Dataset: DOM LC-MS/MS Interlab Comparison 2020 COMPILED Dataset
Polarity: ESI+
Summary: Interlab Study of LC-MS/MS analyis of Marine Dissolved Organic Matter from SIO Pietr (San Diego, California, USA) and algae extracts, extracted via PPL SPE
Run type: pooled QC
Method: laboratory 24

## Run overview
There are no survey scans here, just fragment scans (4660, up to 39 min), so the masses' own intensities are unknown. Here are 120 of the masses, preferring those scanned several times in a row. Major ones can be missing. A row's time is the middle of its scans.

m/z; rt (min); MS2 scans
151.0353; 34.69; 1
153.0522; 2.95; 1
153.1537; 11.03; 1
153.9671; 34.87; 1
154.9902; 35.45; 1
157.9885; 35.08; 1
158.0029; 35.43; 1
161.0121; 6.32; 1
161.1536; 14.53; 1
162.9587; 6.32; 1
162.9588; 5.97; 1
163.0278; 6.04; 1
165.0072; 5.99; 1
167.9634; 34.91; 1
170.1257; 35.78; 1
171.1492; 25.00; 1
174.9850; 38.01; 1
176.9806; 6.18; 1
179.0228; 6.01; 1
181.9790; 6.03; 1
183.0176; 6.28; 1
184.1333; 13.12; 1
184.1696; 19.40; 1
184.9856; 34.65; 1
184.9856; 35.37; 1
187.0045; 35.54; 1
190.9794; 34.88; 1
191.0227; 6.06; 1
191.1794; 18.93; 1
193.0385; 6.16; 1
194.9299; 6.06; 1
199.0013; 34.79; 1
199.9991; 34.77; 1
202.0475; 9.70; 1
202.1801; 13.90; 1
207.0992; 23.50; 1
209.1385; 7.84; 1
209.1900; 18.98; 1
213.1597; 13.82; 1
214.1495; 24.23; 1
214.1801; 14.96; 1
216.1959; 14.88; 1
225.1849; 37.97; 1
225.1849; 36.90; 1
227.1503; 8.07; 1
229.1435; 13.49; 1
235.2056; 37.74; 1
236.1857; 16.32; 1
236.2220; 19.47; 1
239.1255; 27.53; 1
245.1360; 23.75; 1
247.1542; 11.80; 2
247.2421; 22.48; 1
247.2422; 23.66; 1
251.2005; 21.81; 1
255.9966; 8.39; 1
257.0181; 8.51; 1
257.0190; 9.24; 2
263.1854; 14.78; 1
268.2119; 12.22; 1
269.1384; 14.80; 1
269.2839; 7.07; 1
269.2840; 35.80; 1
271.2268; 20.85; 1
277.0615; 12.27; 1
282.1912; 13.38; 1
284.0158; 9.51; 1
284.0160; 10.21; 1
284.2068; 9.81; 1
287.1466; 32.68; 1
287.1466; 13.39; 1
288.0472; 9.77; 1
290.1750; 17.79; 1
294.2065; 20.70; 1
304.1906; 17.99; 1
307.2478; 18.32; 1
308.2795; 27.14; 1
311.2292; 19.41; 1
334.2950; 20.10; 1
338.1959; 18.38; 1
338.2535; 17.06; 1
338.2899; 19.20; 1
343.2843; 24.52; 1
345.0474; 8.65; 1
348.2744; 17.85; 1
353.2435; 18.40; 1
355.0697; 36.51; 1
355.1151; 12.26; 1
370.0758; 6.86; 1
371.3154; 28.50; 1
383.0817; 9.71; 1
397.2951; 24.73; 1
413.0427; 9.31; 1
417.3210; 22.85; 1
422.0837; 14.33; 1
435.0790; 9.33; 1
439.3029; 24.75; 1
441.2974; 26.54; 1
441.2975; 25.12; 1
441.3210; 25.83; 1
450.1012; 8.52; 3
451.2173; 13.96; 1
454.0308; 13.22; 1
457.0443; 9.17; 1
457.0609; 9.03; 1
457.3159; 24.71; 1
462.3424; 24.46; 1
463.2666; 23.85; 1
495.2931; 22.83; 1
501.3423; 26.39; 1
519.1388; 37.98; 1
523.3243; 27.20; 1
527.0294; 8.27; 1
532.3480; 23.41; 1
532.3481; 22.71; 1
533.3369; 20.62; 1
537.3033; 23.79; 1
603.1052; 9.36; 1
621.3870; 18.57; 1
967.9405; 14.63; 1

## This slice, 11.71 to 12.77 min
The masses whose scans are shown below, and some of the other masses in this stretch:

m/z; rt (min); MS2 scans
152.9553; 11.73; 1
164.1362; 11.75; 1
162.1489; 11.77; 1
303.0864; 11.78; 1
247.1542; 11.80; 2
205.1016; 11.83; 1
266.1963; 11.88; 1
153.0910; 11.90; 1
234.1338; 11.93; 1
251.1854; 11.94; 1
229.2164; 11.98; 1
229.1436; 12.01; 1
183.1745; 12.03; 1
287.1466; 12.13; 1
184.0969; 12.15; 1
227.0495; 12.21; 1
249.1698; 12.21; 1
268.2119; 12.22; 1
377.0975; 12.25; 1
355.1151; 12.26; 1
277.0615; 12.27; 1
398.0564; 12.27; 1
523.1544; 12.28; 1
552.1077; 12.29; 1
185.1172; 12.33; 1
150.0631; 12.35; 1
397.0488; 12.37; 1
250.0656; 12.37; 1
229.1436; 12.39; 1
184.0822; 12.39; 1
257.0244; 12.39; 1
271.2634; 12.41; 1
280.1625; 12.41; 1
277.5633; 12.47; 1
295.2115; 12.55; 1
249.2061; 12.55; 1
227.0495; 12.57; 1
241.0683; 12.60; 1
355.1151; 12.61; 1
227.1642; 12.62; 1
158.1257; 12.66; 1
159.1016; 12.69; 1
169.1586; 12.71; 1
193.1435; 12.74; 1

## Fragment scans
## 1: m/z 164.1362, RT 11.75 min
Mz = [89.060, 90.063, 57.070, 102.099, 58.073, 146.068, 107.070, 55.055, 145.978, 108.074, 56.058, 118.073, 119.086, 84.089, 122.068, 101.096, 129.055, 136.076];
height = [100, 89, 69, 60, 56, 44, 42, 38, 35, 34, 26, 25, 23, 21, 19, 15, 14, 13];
Losses from the precursor: C4H8 to 108.074. No confident formula. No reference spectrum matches.

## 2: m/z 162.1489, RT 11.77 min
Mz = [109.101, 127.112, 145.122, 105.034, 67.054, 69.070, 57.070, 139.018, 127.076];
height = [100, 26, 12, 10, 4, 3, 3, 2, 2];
C8H20NO2+; most likely C8H16O2 as [M+NH4]+. No structure assigned. Estimated probability 0.96.
Fragment ions: 109.101 C8H13+ (loss of 2 H2O + NH3); 127.112 C8H15O+ (loss of H2O + NH3); 145.122 C8H17O2+ (loss of NH3)

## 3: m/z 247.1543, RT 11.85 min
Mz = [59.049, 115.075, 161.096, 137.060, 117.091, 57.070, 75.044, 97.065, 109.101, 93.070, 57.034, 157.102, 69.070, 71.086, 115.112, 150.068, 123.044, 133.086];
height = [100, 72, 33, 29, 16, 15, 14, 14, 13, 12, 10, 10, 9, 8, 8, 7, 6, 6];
C12H23O5+; most likely C12H22O5 as [M+H]+. No structure assigned. Estimated probability 0.76.
Fragment ions: 57.034 C3H5O+; 57.070 C4H9+; 59.049 C3H7O+; 69.070 C5H9+; 71.086 C5H11+; 75.044 C3H7O2+; 93.070 C7H9+; 97.065 C6H9O+; 109.101 C8H13+; 115.075 C6H11O2+; 115.112 C7H15O+; 117.091 C6H13O2+; 123.044 C7H7O2+; 133.086 C6H13O3+; 157.102 C12H13+; 161.096 C11H13O+

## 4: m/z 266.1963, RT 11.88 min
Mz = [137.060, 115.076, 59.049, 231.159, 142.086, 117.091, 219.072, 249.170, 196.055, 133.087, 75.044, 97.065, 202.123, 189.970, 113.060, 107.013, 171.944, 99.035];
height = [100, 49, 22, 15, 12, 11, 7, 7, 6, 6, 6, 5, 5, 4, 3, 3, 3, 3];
C12H28NO5+; most likely C12H24O5 as [M+NH4]+. No structure assigned. Estimated probability 0.97.
Fragment ions: 59.049 C3H7O+; 75.044 C3H7O2+; 97.065 C6H9O+; 115.076 C6H11O2+; 117.091 C6H13O2+; 133.087 C6H13O3+; 137.060 C8H9O2+; 231.159 C12H23O4+ (loss of H2O + NH3); 249.170 C12H25O5+ (loss of NH3)

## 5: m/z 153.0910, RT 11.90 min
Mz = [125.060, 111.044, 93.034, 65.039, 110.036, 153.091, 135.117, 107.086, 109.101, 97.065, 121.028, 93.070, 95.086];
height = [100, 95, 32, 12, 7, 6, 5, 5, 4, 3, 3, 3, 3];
Ion formula C9H13O2+; adduct and structure open. A better scan would help confirm this. Estimated probability 0.97.
Fragment ions: 65.039 C5H5+ (loss of C4H8O2); 93.034 C6H5O+ (loss of C3H8O); 107.086 C8H11+ (loss of CH2O2); 111.044 C6H7O2+ (loss of C3H6); 125.060 C7H9O2+ (loss of C2H4); 153.091 precursor

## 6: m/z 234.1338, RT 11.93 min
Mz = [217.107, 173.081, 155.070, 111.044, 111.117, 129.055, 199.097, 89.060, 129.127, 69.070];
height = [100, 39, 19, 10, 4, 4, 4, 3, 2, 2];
Ion formula C10H20NO5+; adduct and structure open. Estimated probability 1.00.
Fragment ions: 111.044 C6H7O2+; 111.117 C8H15+; 129.055 C6H9O3+; 155.070 C8H11O3+; 173.081 C8H13O4+ (loss of C2H7NO); 217.107 C10H17O5+ (loss of NH3)

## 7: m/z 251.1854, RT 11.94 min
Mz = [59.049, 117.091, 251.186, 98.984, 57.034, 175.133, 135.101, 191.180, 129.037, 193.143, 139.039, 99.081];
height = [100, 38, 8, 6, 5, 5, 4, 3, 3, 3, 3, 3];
C12H27O5+; most likely C12H26O5 as [M+H]+. No structure assigned. Estimated probability 0.97. Likely class: Organooxygen compounds.
Possible structures for C12H26O5 [M+H]+ (probability): Tetrapropylene glycol, CC(O)COC(C)COC(C)COC(C)CO: 54%; CC(O)COCC(C)OC(C)COCC(C)O: 7%; 1-[2-[2-(2-hydroxypropoxy)propoxy]propoxy]propan-2-ol, CC(O)COCC(C)OCC(C)OCC(C)O: 6%; 3-[3-[3-(3-hydroxypropoxy)propoxy]propoxy]propan-1-ol, OCCCOCCCOCCCOCCCO: 4%; other: 29%
Fragment ions: 57.034 C3H5O+; 59.049 C3H7O+; 117.091 C6H13O2+; 135.101 C6H15O3+; 175.133 C9H19O3+ (loss of C3H8O2); 251.186 precursor

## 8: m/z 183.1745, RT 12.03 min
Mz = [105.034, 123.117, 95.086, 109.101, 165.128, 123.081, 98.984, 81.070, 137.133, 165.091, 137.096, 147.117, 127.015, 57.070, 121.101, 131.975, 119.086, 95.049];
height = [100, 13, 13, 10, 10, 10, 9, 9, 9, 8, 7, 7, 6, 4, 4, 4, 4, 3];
C12H23O+; most likely C12H22O as [M+H]+. No structure assigned.

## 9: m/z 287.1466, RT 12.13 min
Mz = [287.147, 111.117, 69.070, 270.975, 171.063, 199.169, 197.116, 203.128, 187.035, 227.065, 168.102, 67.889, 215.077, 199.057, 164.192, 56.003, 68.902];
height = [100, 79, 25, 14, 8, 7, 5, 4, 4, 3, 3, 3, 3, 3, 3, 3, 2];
Low-mass fragments fit 111.117 C8H15+, 69.070 C5H9+. No confident formula. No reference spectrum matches.

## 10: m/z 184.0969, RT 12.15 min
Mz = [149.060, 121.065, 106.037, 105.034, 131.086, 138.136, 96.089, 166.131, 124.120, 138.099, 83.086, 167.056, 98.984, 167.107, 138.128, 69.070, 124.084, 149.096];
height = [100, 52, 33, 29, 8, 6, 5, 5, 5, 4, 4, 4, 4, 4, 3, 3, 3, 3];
C9H14NO3+; most likely C9H10O3 as [M+NH4]+. No structure assigned. Estimated probability 0.85.
Fragment ions: 83.086 C6H11+; 105.034 C7H5O+; 121.065 C8H9O+ (loss of CH5NO2); 149.060 C9H9O2+ (loss of H2O + NH3)

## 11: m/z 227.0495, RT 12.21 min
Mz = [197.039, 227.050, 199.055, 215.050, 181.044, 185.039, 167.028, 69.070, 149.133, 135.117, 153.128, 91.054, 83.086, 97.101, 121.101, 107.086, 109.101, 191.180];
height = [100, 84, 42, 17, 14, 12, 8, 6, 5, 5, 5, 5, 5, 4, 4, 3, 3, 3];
Losses from the precursor: CO to 199.055, CH2O to 197.039, C2H2O to 185.039, CH2O2 to 181.044. Low-mass fragments fit 69.070 C5H9+. No confident formula. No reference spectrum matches.

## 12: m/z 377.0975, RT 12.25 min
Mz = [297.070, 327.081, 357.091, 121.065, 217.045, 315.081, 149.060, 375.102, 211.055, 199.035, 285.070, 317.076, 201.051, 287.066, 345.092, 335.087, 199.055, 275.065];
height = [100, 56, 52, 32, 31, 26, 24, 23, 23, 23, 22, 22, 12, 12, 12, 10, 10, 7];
Reads as calcium adduct ion (CaC17H23NO4S+). Estimated probability 0.52.

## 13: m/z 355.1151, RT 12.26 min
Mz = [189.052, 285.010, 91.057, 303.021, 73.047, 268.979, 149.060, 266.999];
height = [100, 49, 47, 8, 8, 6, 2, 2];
Likely siloxane background ion. Estimated probability 0.95.

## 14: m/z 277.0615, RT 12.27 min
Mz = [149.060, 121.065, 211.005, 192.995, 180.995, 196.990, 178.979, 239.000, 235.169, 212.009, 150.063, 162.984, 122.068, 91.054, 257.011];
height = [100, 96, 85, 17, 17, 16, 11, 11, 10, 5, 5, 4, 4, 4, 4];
Reads as calcium adduct ion (CaC12H15NO4+). Estimated probability 0.57.

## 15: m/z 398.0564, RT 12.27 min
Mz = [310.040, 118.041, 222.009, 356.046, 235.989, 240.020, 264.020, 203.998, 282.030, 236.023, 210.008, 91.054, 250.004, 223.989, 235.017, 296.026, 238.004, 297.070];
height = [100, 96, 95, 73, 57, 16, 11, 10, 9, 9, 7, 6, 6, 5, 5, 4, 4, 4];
Losses from the precursor: C2H2O to 356.046. Low-mass fragments fit 91.054 C7H7+. No confident formula. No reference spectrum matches.

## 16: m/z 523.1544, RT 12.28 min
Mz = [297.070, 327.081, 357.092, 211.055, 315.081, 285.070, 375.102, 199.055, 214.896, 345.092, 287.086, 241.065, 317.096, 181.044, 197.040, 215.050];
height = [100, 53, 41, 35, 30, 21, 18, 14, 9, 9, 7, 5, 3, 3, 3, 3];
Formula candidates: C35H23O5+, score 0.48. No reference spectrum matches.

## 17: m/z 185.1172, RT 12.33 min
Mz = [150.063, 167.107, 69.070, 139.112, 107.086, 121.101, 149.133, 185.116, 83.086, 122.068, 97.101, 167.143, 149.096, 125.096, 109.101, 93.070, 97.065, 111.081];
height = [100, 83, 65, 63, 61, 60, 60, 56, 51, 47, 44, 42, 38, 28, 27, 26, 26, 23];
Losses from the precursor: H2O to 167.107, 2 H2O to 149.096, CH2O2 to 139.112, CH2O2 + H2O to 121.101. Low-mass fragments fit 167.107 C10H15O2+, 139.112 C9H15O+, 125.096 C8H13O+, 121.101 C9H13+, 111.081 C7H11O+, 109.101 C8H13+, 107.086 C8H11+, 97.101 C7H13+, 97.065 C6H9O+, 93.070 C7H9+, 83.086 C6H11+, 69.070 C5H9+. No confident formula. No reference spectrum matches.

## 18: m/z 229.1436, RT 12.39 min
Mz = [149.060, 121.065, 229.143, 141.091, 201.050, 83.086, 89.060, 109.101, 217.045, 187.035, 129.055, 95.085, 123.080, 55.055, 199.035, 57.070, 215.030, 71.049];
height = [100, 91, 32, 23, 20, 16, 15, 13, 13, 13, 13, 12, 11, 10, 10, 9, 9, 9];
C12H21O4+; most likely C12H20O4 as [M+H]+. No structure assigned. Estimated probability 0.85.
Fragment ions: 55.055 C4H7+; 57.070 C4H9+; 71.049 C4H7O+; 83.086 C6H11+; 89.060 C4H9O2+; 95.085 C7H11+; 109.101 C8H13+; 121.065 C8H9O+; 123.080 C8H11O+; 129.055 C6H9O3+; 141.091 C8H13O2+ (loss of C4H8O2); 149.060 C9H9O2+; 229.143 precursor

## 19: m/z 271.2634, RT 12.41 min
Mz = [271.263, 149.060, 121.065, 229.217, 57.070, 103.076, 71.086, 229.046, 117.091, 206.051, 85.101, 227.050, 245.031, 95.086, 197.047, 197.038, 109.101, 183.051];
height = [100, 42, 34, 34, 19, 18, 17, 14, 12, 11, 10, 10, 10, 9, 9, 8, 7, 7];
C17H35O2+; most likely C17H34O2 as [M+H]+. No structure assigned.

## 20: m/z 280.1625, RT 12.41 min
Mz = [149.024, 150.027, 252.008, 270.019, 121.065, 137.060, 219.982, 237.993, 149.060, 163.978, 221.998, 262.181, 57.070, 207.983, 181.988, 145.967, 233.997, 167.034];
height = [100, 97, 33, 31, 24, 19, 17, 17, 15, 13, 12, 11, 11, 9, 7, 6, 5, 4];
Ion formula C16H23O4+; adduct and structure open. What was isolated is the M+1 isotope of that ion.

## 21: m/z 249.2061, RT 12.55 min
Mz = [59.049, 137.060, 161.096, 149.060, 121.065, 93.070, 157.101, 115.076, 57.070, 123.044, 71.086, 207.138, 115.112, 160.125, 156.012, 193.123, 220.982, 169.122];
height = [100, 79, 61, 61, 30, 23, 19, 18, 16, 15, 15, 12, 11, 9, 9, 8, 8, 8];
C13H29O4+; most likely C13H28O4 as [M+H]+. No structure assigned.

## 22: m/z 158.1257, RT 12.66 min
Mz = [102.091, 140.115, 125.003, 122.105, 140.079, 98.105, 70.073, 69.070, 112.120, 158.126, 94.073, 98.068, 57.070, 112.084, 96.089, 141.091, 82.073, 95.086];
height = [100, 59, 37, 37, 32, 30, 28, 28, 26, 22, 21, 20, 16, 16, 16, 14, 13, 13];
Ion formula C9H17O2+; adduct and structure open. What was isolated is the M+1 isotope of that ion.

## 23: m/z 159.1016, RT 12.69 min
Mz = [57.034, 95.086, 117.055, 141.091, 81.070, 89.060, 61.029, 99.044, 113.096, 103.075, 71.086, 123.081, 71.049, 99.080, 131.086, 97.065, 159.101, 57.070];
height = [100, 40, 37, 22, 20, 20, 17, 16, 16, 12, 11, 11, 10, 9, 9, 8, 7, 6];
C8H15O3+; most likely C8H14O3 as [M+H]+. No structure assigned. Estimated probability 0.94.
Fragment ions: 57.034 C3H5O+; 57.070 C4H9+; 61.029 C2H5O2+ (loss of C6H10O); 71.049 C4H7O+ (loss of C4H8O2); 71.086 C5H11+ (loss of C3H4O3); 81.070 C6H9+ (loss of C2H6O3); 89.060 C4H9O2+ (loss of C4H6O); 95.086 C7H11+ (loss of CH2O2 + H2O); 97.065 C6H9O+ (loss of C2H6O2); 99.044 C5H7O2+ (loss of C3H8O); 99.080 C6H11O+ (loss of C2H4O2); 103.075 C5H11O2+ (loss of C3H4O); 113.096 C7H13O+ (loss of CH2O2); 117.055 C5H9O3+ (loss of C3H6); 123.081 C8H11O+ (loss of 2 H2O); 141.091 C8H13O2+ (loss of H2O); 159.101 precursor

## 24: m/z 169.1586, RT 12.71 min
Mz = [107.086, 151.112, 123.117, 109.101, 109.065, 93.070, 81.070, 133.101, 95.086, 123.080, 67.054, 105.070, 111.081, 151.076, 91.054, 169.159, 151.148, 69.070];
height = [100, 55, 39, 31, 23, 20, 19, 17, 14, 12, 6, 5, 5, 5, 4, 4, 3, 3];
C11H21O+; most likely C11H20O as [M+H]+. No structure assigned. Estimated probability 0.86.
Possible structures for C11H20O [M+H]+ (probability): 4,8-Dimethylnona-3,7-dien-2-ol, CC(C)=CCCC(C)=CC(C)O: 5%; 5,7-dimethylnon-5-en-2-one, CCC(C)C=C(C)CCC(C)=O: 5%; 6,8-dimethylnon-5-en-2-one, CC(=O)CCC=C(C)CC(C)C: 5%; 5-methyldec-5-en-2-one, CCCCC=C(C)CCC(C)=O: 5%; other: 80%
Fragment ions: 67.054 C5H7+; 81.070 C6H9+ (loss of C5H12O); 95.086 C7H11+ (loss of C4H10O); 107.086 C8H11+; 109.101 C8H13+ (loss of C3H8O); 111.081 C7H11O+ (loss of C4H10); 123.117 C9H15+ (loss of C2H6O); 169.159 precursor

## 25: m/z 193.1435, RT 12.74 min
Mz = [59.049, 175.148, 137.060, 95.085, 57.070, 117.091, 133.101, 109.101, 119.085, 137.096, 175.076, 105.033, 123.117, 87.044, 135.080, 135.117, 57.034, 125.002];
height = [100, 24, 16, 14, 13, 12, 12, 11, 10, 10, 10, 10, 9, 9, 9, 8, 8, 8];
C9H21O4+; most likely C9H20O4 as [M+H]+. No structure assigned. Estimated probability 0.80. Likely class: Organooxygen compounds.
Possible structures for C9H20O4 [M+H]+ (probability): 2-[2-(2-hydroxypropoxy)propoxy]propan-1-ol, CC(O)COC(C)COC(C)CO: 38%; 2-[2-(3-hydroxypropoxy)propoxy]propan-1-ol, CC(CO)OCC(C)OCCCO: 4%; other: 58%
Fragment ions: 57.034 C3H5O+; 57.070 C4H9+; 59.049 C3H7O+; 87.044 C4H7O2+; 95.085 C7H11+; 109.101 C8H13+; 117.091 C6H13O2+ (loss of C3H8O2)

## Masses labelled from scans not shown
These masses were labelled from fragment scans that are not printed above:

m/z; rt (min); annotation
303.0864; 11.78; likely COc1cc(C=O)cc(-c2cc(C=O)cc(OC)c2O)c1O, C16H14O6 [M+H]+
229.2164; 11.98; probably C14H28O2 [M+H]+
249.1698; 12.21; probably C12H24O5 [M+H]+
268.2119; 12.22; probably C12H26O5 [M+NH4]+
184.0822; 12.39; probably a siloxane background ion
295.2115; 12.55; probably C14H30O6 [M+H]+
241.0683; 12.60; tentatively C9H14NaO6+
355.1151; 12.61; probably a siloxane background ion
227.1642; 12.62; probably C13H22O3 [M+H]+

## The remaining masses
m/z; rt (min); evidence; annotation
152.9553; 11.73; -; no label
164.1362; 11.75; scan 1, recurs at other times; no label (perhaps background, or a peak's tail)
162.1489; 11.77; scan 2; probably C8H16O2 [M+NH4]+
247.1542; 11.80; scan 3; probably C12H22O5 [M+H]+
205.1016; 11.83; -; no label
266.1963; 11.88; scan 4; probably C12H24O5 [M+NH4]+
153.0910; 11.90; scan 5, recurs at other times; probably C9H13O2+ (perhaps background, or a peak's tail)
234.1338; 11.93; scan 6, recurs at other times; C10H20NO5+ (perhaps background, or a peak's tail)
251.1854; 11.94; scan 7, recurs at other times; probably C12H26O5 [M+H]+ (perhaps background, or a peak's tail)
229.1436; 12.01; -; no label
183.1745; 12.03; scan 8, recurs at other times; probably C12H22O [M+H]+ (perhaps background, or a peak's tail)
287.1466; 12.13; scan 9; no label
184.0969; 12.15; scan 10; probably C9H10O3 [M+NH4]+
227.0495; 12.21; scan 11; no label
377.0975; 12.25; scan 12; probably a calcium adduct ion
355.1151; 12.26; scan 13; probably a siloxane background ion
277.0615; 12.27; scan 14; probably a calcium adduct ion
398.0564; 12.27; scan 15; no label
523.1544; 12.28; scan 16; no label
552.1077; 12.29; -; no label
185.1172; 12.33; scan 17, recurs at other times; no label (perhaps background, or a peak's tail)
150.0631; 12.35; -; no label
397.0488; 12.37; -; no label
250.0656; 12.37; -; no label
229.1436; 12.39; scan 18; probably C12H20O4 [M+H]+
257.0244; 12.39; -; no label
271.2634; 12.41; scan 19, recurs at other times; probably C17H34O2 [M+H]+ (perhaps background, or a peak's tail)
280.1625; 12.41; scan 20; perhaps an isotope peak of C16H23O4+
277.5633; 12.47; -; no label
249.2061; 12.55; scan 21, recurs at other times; probably C13H28O4 [M+H]+ (perhaps background, or a peak's tail)
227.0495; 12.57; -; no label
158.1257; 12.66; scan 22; perhaps an isotope peak of C9H17O2+
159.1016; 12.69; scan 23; probably C8H14O3 [M+H]+
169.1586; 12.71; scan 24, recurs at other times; probably C11H20O [M+H]+ (perhaps background, or a peak's tail)
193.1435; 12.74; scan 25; probably C9H20O4 [M+H]+